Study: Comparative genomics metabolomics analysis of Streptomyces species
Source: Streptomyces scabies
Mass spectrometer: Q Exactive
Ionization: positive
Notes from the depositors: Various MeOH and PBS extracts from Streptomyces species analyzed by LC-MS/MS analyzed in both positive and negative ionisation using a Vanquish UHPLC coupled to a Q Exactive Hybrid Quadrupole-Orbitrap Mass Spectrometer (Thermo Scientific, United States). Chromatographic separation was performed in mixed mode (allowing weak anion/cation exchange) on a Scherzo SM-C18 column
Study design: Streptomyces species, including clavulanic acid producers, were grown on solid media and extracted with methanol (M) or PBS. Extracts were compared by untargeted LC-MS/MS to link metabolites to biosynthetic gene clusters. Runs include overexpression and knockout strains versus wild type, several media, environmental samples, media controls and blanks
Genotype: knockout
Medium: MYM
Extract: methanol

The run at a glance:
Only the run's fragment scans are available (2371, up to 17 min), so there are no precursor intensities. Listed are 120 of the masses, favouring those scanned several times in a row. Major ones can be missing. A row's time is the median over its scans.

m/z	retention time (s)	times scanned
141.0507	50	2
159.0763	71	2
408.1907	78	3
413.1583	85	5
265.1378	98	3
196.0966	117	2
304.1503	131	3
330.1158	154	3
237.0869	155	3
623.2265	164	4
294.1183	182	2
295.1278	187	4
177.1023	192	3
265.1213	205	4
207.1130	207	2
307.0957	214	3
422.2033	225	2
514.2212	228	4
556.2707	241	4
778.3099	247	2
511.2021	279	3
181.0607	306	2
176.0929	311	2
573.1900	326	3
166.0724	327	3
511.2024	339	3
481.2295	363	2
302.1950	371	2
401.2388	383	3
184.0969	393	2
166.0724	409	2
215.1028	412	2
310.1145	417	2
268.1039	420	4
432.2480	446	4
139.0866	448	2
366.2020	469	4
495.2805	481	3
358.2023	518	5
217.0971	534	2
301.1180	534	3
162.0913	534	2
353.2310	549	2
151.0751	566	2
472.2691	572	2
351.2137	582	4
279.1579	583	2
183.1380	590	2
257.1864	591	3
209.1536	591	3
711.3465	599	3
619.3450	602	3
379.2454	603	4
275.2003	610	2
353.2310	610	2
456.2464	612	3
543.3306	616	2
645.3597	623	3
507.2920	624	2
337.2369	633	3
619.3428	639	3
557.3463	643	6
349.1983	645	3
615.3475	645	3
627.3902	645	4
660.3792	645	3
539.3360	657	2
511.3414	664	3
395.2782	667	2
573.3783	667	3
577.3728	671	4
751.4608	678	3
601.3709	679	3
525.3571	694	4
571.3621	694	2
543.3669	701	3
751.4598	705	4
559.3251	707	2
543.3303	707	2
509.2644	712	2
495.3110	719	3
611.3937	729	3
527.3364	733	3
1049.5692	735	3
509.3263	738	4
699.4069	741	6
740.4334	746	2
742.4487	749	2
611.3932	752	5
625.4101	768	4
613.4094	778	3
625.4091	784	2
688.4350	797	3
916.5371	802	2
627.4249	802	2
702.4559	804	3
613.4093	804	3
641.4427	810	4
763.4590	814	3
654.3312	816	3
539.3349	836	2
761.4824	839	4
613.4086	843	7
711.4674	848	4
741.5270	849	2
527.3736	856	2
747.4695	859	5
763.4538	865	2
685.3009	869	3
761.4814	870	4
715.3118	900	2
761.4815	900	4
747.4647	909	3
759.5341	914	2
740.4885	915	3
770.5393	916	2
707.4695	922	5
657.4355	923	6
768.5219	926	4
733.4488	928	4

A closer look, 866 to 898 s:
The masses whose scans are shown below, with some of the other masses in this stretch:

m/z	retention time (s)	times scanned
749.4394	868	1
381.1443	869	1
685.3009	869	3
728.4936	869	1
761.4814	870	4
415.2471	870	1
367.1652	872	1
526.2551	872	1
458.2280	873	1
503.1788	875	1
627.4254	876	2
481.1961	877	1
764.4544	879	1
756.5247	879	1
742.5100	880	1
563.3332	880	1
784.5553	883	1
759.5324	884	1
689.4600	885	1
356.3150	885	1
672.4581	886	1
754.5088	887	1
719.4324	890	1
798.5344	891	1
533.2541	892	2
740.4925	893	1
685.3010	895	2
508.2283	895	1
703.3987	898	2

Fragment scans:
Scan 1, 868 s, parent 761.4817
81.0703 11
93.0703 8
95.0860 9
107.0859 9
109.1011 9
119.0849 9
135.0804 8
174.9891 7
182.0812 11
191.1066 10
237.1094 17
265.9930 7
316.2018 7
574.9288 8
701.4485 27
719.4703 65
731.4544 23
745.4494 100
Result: Ion C41H70NaO11+, likely [M+Na]+ of C41H70O11; structure open. This ion alone may not settle the call.
Assigned peaks:
- 745.4494: C40H66NaO11+
- 719.4703: C39H68NaO10+
- 237.1094: C11H18NaO4+
- 191.1066: C12H15O2+
- 135.0804: C9H11O+
- 119.0849: C9H11+
- 109.1011: C8H13+
- 107.0859: C8H11+
- 95.0860: C7H11+
- 93.0703: C7H9+
- 81.0703: C6H9+

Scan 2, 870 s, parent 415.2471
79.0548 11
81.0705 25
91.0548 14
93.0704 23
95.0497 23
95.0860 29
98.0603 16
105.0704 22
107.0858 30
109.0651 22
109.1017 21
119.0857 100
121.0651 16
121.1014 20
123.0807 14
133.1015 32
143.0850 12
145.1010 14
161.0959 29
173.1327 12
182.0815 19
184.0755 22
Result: Composition C25H35O5+; not identified further.
Assigned peaks:
- 173.1327: C13H17+
- 161.0959: C11H13O+
- 145.1010: C11H13+
- 143.0850: C11H11+
- 133.1015: C10H13+
- 123.0807: C8H11O+
- 121.1014: C9H13+
- 121.0651: C8H9O+
- 119.0857: C9H11+
- 109.1017: C8H13+
- 109.0651: C7H9O+
- 107.0858: C8H11+
- 105.0704: C8H9+
- 95.0860: C7H11+
- 95.0497: C6H7O+
- 93.0704: C7H9+
- 91.0548: C7H7+
- 81.0705: C6H9+
- 79.0548: C6H7+

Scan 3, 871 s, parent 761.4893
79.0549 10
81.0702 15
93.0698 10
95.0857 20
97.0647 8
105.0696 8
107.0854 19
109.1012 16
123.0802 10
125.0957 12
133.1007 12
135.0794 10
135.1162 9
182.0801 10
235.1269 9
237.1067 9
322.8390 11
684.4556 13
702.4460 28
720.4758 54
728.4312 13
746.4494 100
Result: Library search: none. Formula: undetermined. Fragments with one fitting formula: 123.0802 C8H11O+, 109.1012 C8H13+, 107.0854 C8H11+, 105.0696 C8H9+, 97.0647 C6H9O+, 95.0857 C7H11+, 93.0698 C7H9+, 81.0702 C6H9+, 79.0549 C6H7+.

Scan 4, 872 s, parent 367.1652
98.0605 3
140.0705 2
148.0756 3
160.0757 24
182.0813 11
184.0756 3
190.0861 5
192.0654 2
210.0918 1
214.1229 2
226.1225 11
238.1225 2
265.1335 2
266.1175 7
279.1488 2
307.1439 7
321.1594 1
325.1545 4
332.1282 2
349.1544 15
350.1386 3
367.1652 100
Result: Ion C21H23N2O4+, likely [M+H]+ of C21H22N2O4; structure open.
Structure candidates for C21H22N2O4 [M+H]+, most likely first:
- Speradine a, CC(=O)C1=C(O)C2C3C4C(=O)N(C)c5cccc(c54)CC3C(C)(C)N2C1=O 23%
- not listed 77%
Assigned peaks:
- 367.1652: precursor
- 350.1386: C21H20NO4+
- 349.1544: C21H21N2O3+
- 332.1282: C21H18NO3+
- 325.1545: C19H21N2O3+
- 321.1594: C20H21N2O2+
- 307.1439: C19H19N2O2+
- 279.1488: C18H19N2O+
- 266.1175: C17H16NO2+
- 265.1335: C17H17N2O+
- 238.1225: C16H16NO+
- 226.1225: C15H16NO+
- 214.1229: C14H16NO+
- 210.0918: C14H12NO+
- 192.0654: C10H10NO3+
- 190.0861: C11H12NO2+
- 184.0756: C12H10NO+
- 182.0813: C9H12NO3+
- 160.0757: C10H10NO+
- 148.0756: C9H10NO+
- 140.0705: C7H10NO2+
- 98.0605: C5H8NO+

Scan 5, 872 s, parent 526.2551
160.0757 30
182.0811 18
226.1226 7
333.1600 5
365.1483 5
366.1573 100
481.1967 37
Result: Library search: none. Formula candidates: C28H36N3O7+ 0.25.

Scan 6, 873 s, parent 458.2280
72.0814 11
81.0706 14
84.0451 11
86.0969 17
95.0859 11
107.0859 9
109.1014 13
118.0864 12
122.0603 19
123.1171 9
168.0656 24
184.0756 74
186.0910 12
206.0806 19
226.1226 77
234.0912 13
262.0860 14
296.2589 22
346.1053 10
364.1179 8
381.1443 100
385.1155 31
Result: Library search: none. Formula: undetermined. Fragments with one fitting formula: 168.0656 C8H10NO3+, 123.1171 C9H15+, 122.0603 C7H8NO+, 118.0864 C5H12NO2+, 109.1014 C8H13+, 107.0859 C8H11+, 95.0859 C7H11+, 86.0969 C5H12N+, 84.0451 C4H6NO+, 81.0706 C6H9+, 72.0814 C4H10N+.

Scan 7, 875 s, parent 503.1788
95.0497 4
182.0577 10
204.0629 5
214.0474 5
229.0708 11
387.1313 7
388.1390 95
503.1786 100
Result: Best ion formula, uncertain: C26H28N2NaO7+. This ion alone may not settle the call.
Assigned peaks:
- 503.1786: precursor
- 388.1390: C20H22NO7+
- 387.1313: C21H20N2NaO4+
- 229.0708: C10H13O6+
- 214.0474: C10H9NNaO3+
- 204.0629: C9H11NNaO3+
- 182.0577: C10H9NNaO+
- 95.0497: C6H7O+

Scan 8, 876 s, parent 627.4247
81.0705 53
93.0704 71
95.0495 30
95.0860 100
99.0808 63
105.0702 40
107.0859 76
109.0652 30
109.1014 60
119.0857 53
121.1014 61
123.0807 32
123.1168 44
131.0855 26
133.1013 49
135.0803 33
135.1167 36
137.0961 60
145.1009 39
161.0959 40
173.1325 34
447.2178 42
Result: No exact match. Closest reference: carbenoxolone, CC1(C(=O)O)CCC2(C)CCC3(C)C(=CC(=O)C4C5(C)CCC(OC(=O)CCC(=O)O)C(C)(C)C5CCC43C)C2C1 ([M+H]+ 571.3629), shifted by +56.0626 (+C4H8). So [M+H]+ of C38H58O7. The formula is firmer than the structure.
Assigned peaks:
- 173.1325: C13H17+
- 161.0959: C11H13O+
- 145.1009: C11H13+
- 135.1167: C10H15+
- 135.0803: C9H11O+
- 133.1013: C10H13+
- 131.0855: C10H11+
- 123.1168: C9H15+
- 123.0807: C8H11O+
- 121.1014: C9H13+
- 119.0857: C9H11+
- 109.1014: C8H13+
- 109.0652: C7H9O+
- 107.0859: C8H11+
- 105.0702: C8H9+
- 95.0860: C7H11+
- 95.0495: C6H7O+
- 93.0704: C7H9+
- 81.0705: C6H9+

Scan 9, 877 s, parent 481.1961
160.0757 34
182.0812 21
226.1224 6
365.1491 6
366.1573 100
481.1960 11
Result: Best ion formula, uncertain: C26H29N2O7+.
Assigned peaks:
- 481.1960: precursor
- 366.1573: C21H22N2O4+•
- 365.1491: C21H21N2O4+
- 226.1224: C15H16NO+
- 182.0812: C9H12NO3+
- 160.0757: C10H10NO+

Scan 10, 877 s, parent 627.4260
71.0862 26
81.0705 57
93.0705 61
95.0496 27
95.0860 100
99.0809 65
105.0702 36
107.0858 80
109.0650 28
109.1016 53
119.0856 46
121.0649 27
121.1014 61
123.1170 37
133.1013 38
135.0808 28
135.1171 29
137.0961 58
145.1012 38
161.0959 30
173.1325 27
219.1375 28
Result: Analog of carbenoxolone (CC1(C(=O)O)CCC2(C)CCC3(C)C(=CC(=O)C4C5(C)CCC(OC(=O)CCC(=O)O)C(C)(C)C5CCC43C)C2C1); mass difference +56.0626, +C4H8. That gives C38H58O7 ([M+H]+). Treat the relationship as a lead only.
Assigned peaks:
- 173.1325: C13H17+
- 161.0959: C11H13O+
- 145.1012: C11H13+
- 135.1171: C10H15+
- 135.0808: C9H11O+
- 133.1013: C10H13+
- 123.1170: C9H15+
- 121.1014: C9H13+
- 121.0649: C8H9O+
- 119.0856: C9H11+
- 109.1016: C8H13+
- 109.0650: C7H9O+
- 107.0858: C8H11+
- 105.0702: C8H9+
- 95.0860: C7H11+
- 95.0496: C6H7O+
- 93.0705: C7H9+
- 81.0705: C6H9+

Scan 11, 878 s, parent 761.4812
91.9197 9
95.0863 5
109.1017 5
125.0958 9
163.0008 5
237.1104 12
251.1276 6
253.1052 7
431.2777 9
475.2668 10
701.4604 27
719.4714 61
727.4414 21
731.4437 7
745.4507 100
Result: Tentatively COC1CC(CCC2CCC(C)C(C(C)C(=O)O)O2)OC2(OC(C)(C3CCC(C)(C4OC(C5OC(O)(CO)C(C)CC5C)CC4C)O3)CC2C)C1C or a related isomer (C41H70O11, [M+Na]+). This ion alone may not settle the call.
Assigned peaks:
- 745.4507: C40H66NaO11+
- 719.4714: C39H68NaO10+
- 701.4604: C39H66NaO9+
- 475.2668: C25H40NaO7+
- 431.2777: C24H40NaO5+
- 253.1052: C11H18NaO5+
- 251.1276: C14H19O4+
- 237.1104: C11H18NaO4+
- 163.0008: C6H4NaO4+
- 125.0958: C8H13O+
- 109.1017: C8H13+
- 95.0863: C7H11+

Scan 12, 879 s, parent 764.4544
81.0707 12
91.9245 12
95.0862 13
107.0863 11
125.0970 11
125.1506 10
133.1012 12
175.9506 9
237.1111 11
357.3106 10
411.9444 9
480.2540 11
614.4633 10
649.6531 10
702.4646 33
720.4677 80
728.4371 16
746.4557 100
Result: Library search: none. Formula: undetermined. Mass differences fit CO2 to 720.4677. Fragments with one fitting formula: 133.1012 C10H13+, 107.0863 C8H11+, 95.0862 C7H11+.

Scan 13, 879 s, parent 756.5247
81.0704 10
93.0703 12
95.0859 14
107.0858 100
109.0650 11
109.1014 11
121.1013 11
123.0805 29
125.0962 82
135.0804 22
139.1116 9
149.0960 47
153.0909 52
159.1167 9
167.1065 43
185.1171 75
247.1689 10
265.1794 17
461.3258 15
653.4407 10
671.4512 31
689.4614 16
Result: Ion C41H74NO11+, likely [M+NH4]+ of C41H70O11; structure open.
Structure candidates for C41H70O11 [M+NH4]+, most likely first:
- COC1CC(CC2CCC(C)C(C(C)C(=O)O)O2)OC2(OC(C)(C3CCC(C)(C4OC(C5OC(CO)(OC)C(C)CC5C)CC4C)O3)CC2C)C1C 8%
- COCC1(O)OC(C2CC(C)C(C3(C)CCC(C4(C)CC(C)C5(OC(CC6CCC(C)C(C(C)C(=O)O)O6)CC(OC)C5C)O4)O3)O2)C(C)CC1C 4%
- COC(=O)C(C)C1OC(CC2CC(OC)C(C)C3(O2)OC(C)(C2CCC(C)(C4OC(C5OC(O)(CO)C(C)CC5C)CC4C)O2)CC3C)CCC1C (in silico) 4%
- COC1CC(CC(O)CCC(C)C=C(C)C(=O)O)OC2(OC(C)(C3CCC(C)(C4OC(C5OC(OC)(OC)C(C)CC5C)CC4C)O3)CC2C)C1C 4%
- not listed 80%
Assigned peaks:
- 689.4614: C40H65O9+
- 671.4512: C40H63O8+
- 653.4407: C40H61O7+
- 461.3258: C28H45O5+
- 265.1794: C16H25O3+
- 247.1689: C16H23O2+
- 185.1171: C10H17O3+
- 167.1065: C10H15O2+
- 159.1167: C12H15+
- 153.0909: C9H13O2+
- 149.0960: C10H13O+
- 139.1116: C9H15O+
- 135.0804: C9H11O+
- 125.0962: C8H13O+
- 123.0805: C8H11O+
- 121.1013: C9H13+
- 109.1014: C8H13+
- 109.0650: C7H9O+
- 107.0858: C8H11+
- 95.0859: C7H11+
- 93.0703: C7H9+
- 81.0704: C6H9+

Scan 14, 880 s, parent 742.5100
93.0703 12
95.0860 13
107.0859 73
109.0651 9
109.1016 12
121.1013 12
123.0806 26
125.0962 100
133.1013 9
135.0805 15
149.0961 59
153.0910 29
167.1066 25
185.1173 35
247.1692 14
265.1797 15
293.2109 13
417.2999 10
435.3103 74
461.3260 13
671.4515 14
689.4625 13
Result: Nigericin, COC1CC(CC2CCC(C)C(C(C)C(=O)O)O2)OC2(OC(C)(C3CCC(C)(C4OC(C5OC(O)(CO)C(C)CC5C)CC4C)O3)CC2C)C1C or a close isomer (C40H68O11, [M+NH4]+).
Structure candidates for C40H68O11 [M+NH4]+, most likely first:
- Nigericin, COC1CC(CC2CCC(C)C(C(C)C(=O)O)O2)OC2(OC(C)(C3CCC(C)(C4OC(C5OC(O)(CO)C(C)CC5C)CC4C)O3)CC2C)C1C 20%
- Abierixin, COC1CC(CC(O)CCC(C)C=C(C)C(=O)O)OC2(OC(C)(C3CCC(C)(C4OC(C5OC(O)(CO)C(C)CC5C)CC4C)O3)CC2C)C1C 6%
- COC(=O)C(C)C1OC(CC2CC(O)C(C)C3(O2)OC(C)(C2CCC(C)(C4OC(C5OC(O)(CO)C(C)CC5C)CC4C)O2)CC3C)CCC1C (in silico) 4%
- not listed 70%
Assigned peaks:
- 689.4625: C40H65O9+
- 671.4515: C40H63O8+
- 461.3260: C28H45O5+
- 435.3103: C26H43O5+
- 417.2999: C26H41O4+
- 293.2109: C18H29O3+
- 265.1797: C16H25O3+
- 247.1692: C16H23O2+
- 185.1173: C10H17O3+
- 167.1066: C10H15O2+
- 153.0910: C9H13O2+
- 149.0961: C10H13O+
- 135.0805: C9H11O+
- 133.1013: C10H13+
- 125.0962: C8H13O+
- 123.0806: C8H11O+
- 121.1013: C9H13+
- 109.1016: C8H13+
- 109.0651: C7H9O+
- 107.0859: C8H11+
- 95.0860: C7H11+
- 93.0703: C7H9+

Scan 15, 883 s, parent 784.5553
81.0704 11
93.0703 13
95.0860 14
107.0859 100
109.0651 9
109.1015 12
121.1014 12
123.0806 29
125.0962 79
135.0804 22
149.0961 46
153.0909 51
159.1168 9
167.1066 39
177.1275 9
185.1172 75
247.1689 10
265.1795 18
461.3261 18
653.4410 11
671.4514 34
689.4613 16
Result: Ion C43H78NO11+, likely [M+NH4]+ of C43H74O11; structure open.
Assigned peaks:
- 689.4613: C40H65O9+
- 671.4514: C40H63O8+
- 653.4410: C40H61O7+
- 461.3261: C28H45O5+
- 265.1795: C16H25O3+
- 247.1689: C16H23O2+
- 185.1172: C10H17O3+
- 177.1275: C12H17O+
- 167.1066: C10H15O2+
- 159.1168: C12H15+
- 153.0909: C9H13O2+
- 149.0961: C10H13O+
- 135.0804: C9H11O+
- 125.0962: C8H13O+
- 123.0806: C8H11O+
- 121.1014: C9H13+
- 109.1015: C8H13+
- 109.0651: C7H9O+
- 107.0859: C8H11+
- 95.0860: C7H11+
- 93.0703: C7H9+
- 81.0704: C6H9+

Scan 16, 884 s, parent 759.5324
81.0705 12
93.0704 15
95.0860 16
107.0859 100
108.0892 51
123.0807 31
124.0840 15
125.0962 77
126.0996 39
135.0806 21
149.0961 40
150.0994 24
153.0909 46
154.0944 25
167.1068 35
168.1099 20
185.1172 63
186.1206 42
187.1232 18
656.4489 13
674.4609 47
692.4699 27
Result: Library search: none. Formula: undetermined. Fragments with one fitting formula: 149.0961 C10H13O+, 135.0806 C9H11O+, 125.0962 C8H13O+, 123.0807 C8H11O+, 107.0859 C8H11+, 95.0860 C7H11+, 93.0704 C7H9+, 81.0705 C6H9+.

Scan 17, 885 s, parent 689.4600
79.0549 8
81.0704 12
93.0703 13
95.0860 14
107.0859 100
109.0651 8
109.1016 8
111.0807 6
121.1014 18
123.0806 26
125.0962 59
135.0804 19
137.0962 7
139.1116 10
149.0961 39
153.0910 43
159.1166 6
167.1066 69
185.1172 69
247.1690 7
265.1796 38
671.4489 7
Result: Ion C40H65O9+, likely [M+H]+ of C40H64O9; structure open.
Assigned peaks:
- 265.1796: C16H25O3+
- 247.1690: C16H23O2+
- 185.1172: C10H17O3+
- 167.1066: C10H15O2+
- 159.1166: C12H15+
- 153.0910: C9H13O2+
- 149.0961: C10H13O+
- 139.1116: C9H15O+
- 137.0962: C9H13O+
- 135.0804: C9H11O+
- 125.0962: C8H13O+
- 123.0806: C8H11O+
- 121.1014: C9H13+
- 111.0807: C7H11O+
- 109.1016: C8H13+
- 109.0651: C7H9O+
- 107.0859: C8H11+
- 95.0860: C7H11+
- 93.0703: C7H9+
- 81.0704: C6H9+
- 79.0549: C6H7+

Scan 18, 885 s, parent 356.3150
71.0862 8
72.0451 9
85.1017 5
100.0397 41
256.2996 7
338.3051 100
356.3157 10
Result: Best ion formula, uncertain: C21H42NO3+.
Assigned peaks:
- 356.3157: precursor
- 338.3051: C21H40NO2+
- 256.2996: C17H38N+
- 100.0397: C4H6NO2+
- 85.1017: C6H13+
- 72.0451: C3H6NO+
- 71.0862: C5H11+

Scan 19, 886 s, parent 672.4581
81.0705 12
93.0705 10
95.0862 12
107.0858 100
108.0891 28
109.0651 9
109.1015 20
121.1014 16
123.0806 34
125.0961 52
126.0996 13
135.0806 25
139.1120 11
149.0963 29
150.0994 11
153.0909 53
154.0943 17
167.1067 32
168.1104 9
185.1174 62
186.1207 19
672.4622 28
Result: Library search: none. Formula candidates: C38H62N3O7+ 0.14. Fragments with one fitting formula: 149.0963 C10H13O+, 139.1120 C9H15O+, 135.0806 C9H11O+, 125.0961 C8H13O+, 123.0806 C8H11O+, 121.1014 C9H13+, 109.1015 C8H13+, 109.0651 C7H9O+, 107.0858 C8H11+, 95.0862 C7H11+, 93.0705 C7H9+, 81.0705 C6H9+.

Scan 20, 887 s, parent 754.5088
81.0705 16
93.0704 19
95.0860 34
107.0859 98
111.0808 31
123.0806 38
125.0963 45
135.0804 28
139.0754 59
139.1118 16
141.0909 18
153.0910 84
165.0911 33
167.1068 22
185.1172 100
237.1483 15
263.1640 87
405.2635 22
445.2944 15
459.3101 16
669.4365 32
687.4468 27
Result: Ion C41H72NO11+, likely [M+NH4]+ of C41H68O11; structure open.
Assigned peaks:
- 687.4468: C40H63O9+
- 669.4365: C40H61O8+
- 459.3101: C28H43O5+
- 445.2944: C27H41O5+
- 405.2635: C24H37O5+
- 263.1640: C16H23O3+
- 237.1483: C14H21O3+
- 185.1172: C10H17O3+
- 167.1068: C10H15O2+
- 165.0911: C10H13O2+
- 153.0910: C9H13O2+
- 141.0909: C8H13O2+
- 139.1118: C9H15O+
- 139.0754: C8H11O2+
- 135.0804: C9H11O+
- 125.0963: C8H13O+
- 123.0806: C8H11O+
- 111.0808: C7H11O+
- 107.0859: C8H11+
- 95.0860: C7H11+
- 93.0704: C7H9+
- 81.0705: C6H9+

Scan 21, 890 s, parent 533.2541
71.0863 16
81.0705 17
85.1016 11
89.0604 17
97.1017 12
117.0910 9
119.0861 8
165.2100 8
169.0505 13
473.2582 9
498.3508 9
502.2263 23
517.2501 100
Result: Best ion formula, uncertain: C33H33N4O3+. A better scan would help confirm this.

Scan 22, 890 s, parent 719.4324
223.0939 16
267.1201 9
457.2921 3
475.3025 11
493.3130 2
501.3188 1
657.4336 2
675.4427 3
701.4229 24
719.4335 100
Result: Ion C38H64NaO11+, likely [M+Na]+ of C38H64O11; structure open.
Assigned peaks:
- 719.4335: precursor
- 701.4229: C38H62NaO10+
- 657.4336: C37H62NaO8+
- 501.3188: C28H46NaO6+
- 493.3130: C26H46NaO7+
- 475.3025: C26H44NaO6+
- 457.2921: C26H42NaO5+
- 267.1201: C12H20NaO5+
- 223.0939: C10H16NaO4+

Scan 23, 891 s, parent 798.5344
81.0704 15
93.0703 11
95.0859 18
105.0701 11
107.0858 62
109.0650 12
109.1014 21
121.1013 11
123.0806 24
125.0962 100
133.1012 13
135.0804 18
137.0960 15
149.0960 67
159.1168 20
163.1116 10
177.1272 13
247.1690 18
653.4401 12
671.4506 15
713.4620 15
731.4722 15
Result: Tentatively COC(=O)C(C)C1OC(CC2CC(OC)C(C)C3(O2)OC(C)(C2CCC(C)(C4OC(C5OC(O)(COC(C)=O)C(C)CC5C)CC4C)O2)CC3C)CCC1C or a related isomer (C43H72O12, [M+NH4]+).
Structure candidates for C43H72O12 [M+NH4]+, most likely first:
- COC(=O)C(C)C1OC(CC2CC(OC)C(C)C3(O2)OC(C)(C2CCC(C)(C4OC(C5OC(O)(COC(C)=O)C(C)CC5C)CC4C)O2)CC3C)CCC1C 27%
- COC1CC(CC2CCC(C)C(C(C)C(=O)O)O2)OC2(OC(C)(C3CCC(C)(C4OC(C5OC(COC(C)=O)(OC)C(C)CC5C)CC4C)O3)CC2C)C1C (in silico) 3%
- not listed 70%
Assigned peaks:
- 731.4722: C42H67O10+
- 713.4620: C42H65O9+
- 671.4506: C40H63O8+
- 653.4401: C40H61O7+
- 247.1690: C16H23O2+
- 177.1272: C12H17O+
- 163.1116: C11H15O+
- 159.1168: C12H15+
- 149.0960: C10H13O+
- 137.0960: C9H13O+
- 135.0804: C9H11O+
- 133.1012: C10H13+
- 125.0962: C8H13O+
- 123.0806: C8H11O+
- 121.1013: C9H13+
- 109.1014: C8H13+
- 109.0650: C7H9O+
- 107.0858: C8H11+
- 105.0701: C8H9+
- 95.0859: C7H11+
- 93.0703: C7H9+
- 81.0704: C6H9+

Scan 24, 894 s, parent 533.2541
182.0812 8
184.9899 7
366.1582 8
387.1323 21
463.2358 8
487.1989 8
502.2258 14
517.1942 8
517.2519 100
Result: Best ion formula, uncertain: C33H33N4O3+. A better scan would help confirm this. Much of the strong signal is not assigned to this ion.

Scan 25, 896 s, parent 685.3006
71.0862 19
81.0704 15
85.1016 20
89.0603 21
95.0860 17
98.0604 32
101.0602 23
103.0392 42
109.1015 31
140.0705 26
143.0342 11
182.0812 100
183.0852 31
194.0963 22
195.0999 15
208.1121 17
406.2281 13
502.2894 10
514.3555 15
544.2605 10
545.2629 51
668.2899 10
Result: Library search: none. Formula: undetermined. Fragments with one fitting formula: 143.0342 C6H7O4+, 140.0705 C7H10NO2+, 109.1015 C8H13+, 103.0392 C4H7O3+, 101.0602 C5H9O2+, 98.0604 C5H8NO+, 95.0860 C7H11+, 89.0603 C4H9O2+, 85.1016 C6H13+, 81.0704 C6H9+, 71.0862 C5H11+.

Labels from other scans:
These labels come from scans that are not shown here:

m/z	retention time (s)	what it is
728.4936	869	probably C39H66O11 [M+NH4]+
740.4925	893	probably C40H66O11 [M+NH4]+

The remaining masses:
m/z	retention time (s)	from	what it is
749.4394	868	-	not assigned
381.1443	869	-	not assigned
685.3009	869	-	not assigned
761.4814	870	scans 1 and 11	tentatively COC1CC(CCC2CCC(C)C(C(C)C(=O)O)O2)OC2(OC(C)(C3CCC(C)(C4OC(C5OC(O)(CO)C(C)CC5C)CC4C)O3)CC2C)C1C or an isomer, C41H70O11 [M+Na]+
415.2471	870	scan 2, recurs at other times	C25H35O5+ (perhaps background, or a peak's tail)
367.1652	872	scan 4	probably C21H22N2O4 [M+H]+
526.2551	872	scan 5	not assigned
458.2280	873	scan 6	not assigned
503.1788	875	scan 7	tentatively C26H28N2NaO7+
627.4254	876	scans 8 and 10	probably C38H58O7 [M+H]+
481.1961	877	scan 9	tentatively C26H29N2O7+
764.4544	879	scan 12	not assigned
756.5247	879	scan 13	probably C41H70O11 [M+NH4]+
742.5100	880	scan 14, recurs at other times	Nigericin or an isomer, C40H68O11 [M+NH4]+ (perhaps background, or a peak's tail)
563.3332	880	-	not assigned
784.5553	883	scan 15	probably C43H74O11 [M+NH4]+
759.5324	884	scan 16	not assigned
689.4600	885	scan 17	probably C40H64O9 [M+H]+
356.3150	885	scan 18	tentatively C21H42NO3+
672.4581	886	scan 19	not assigned
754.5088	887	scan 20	probably C41H68O11 [M+NH4]+
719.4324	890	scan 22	probably C38H64O11 [M+Na]+
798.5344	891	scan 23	tentatively COC(=O)C(C)C1OC(CC2CC(OC)C(C)C3(O2)OC(C)(C2CCC(C)(C4OC(C5OC(O)(COC(C)=O)C(C)CC5C)CC4C)O2)CC3C)CCC1C or an isomer, C43H72O12 [M+NH4]+
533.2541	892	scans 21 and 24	tentatively C33H33N4O3+
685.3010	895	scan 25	not assigned
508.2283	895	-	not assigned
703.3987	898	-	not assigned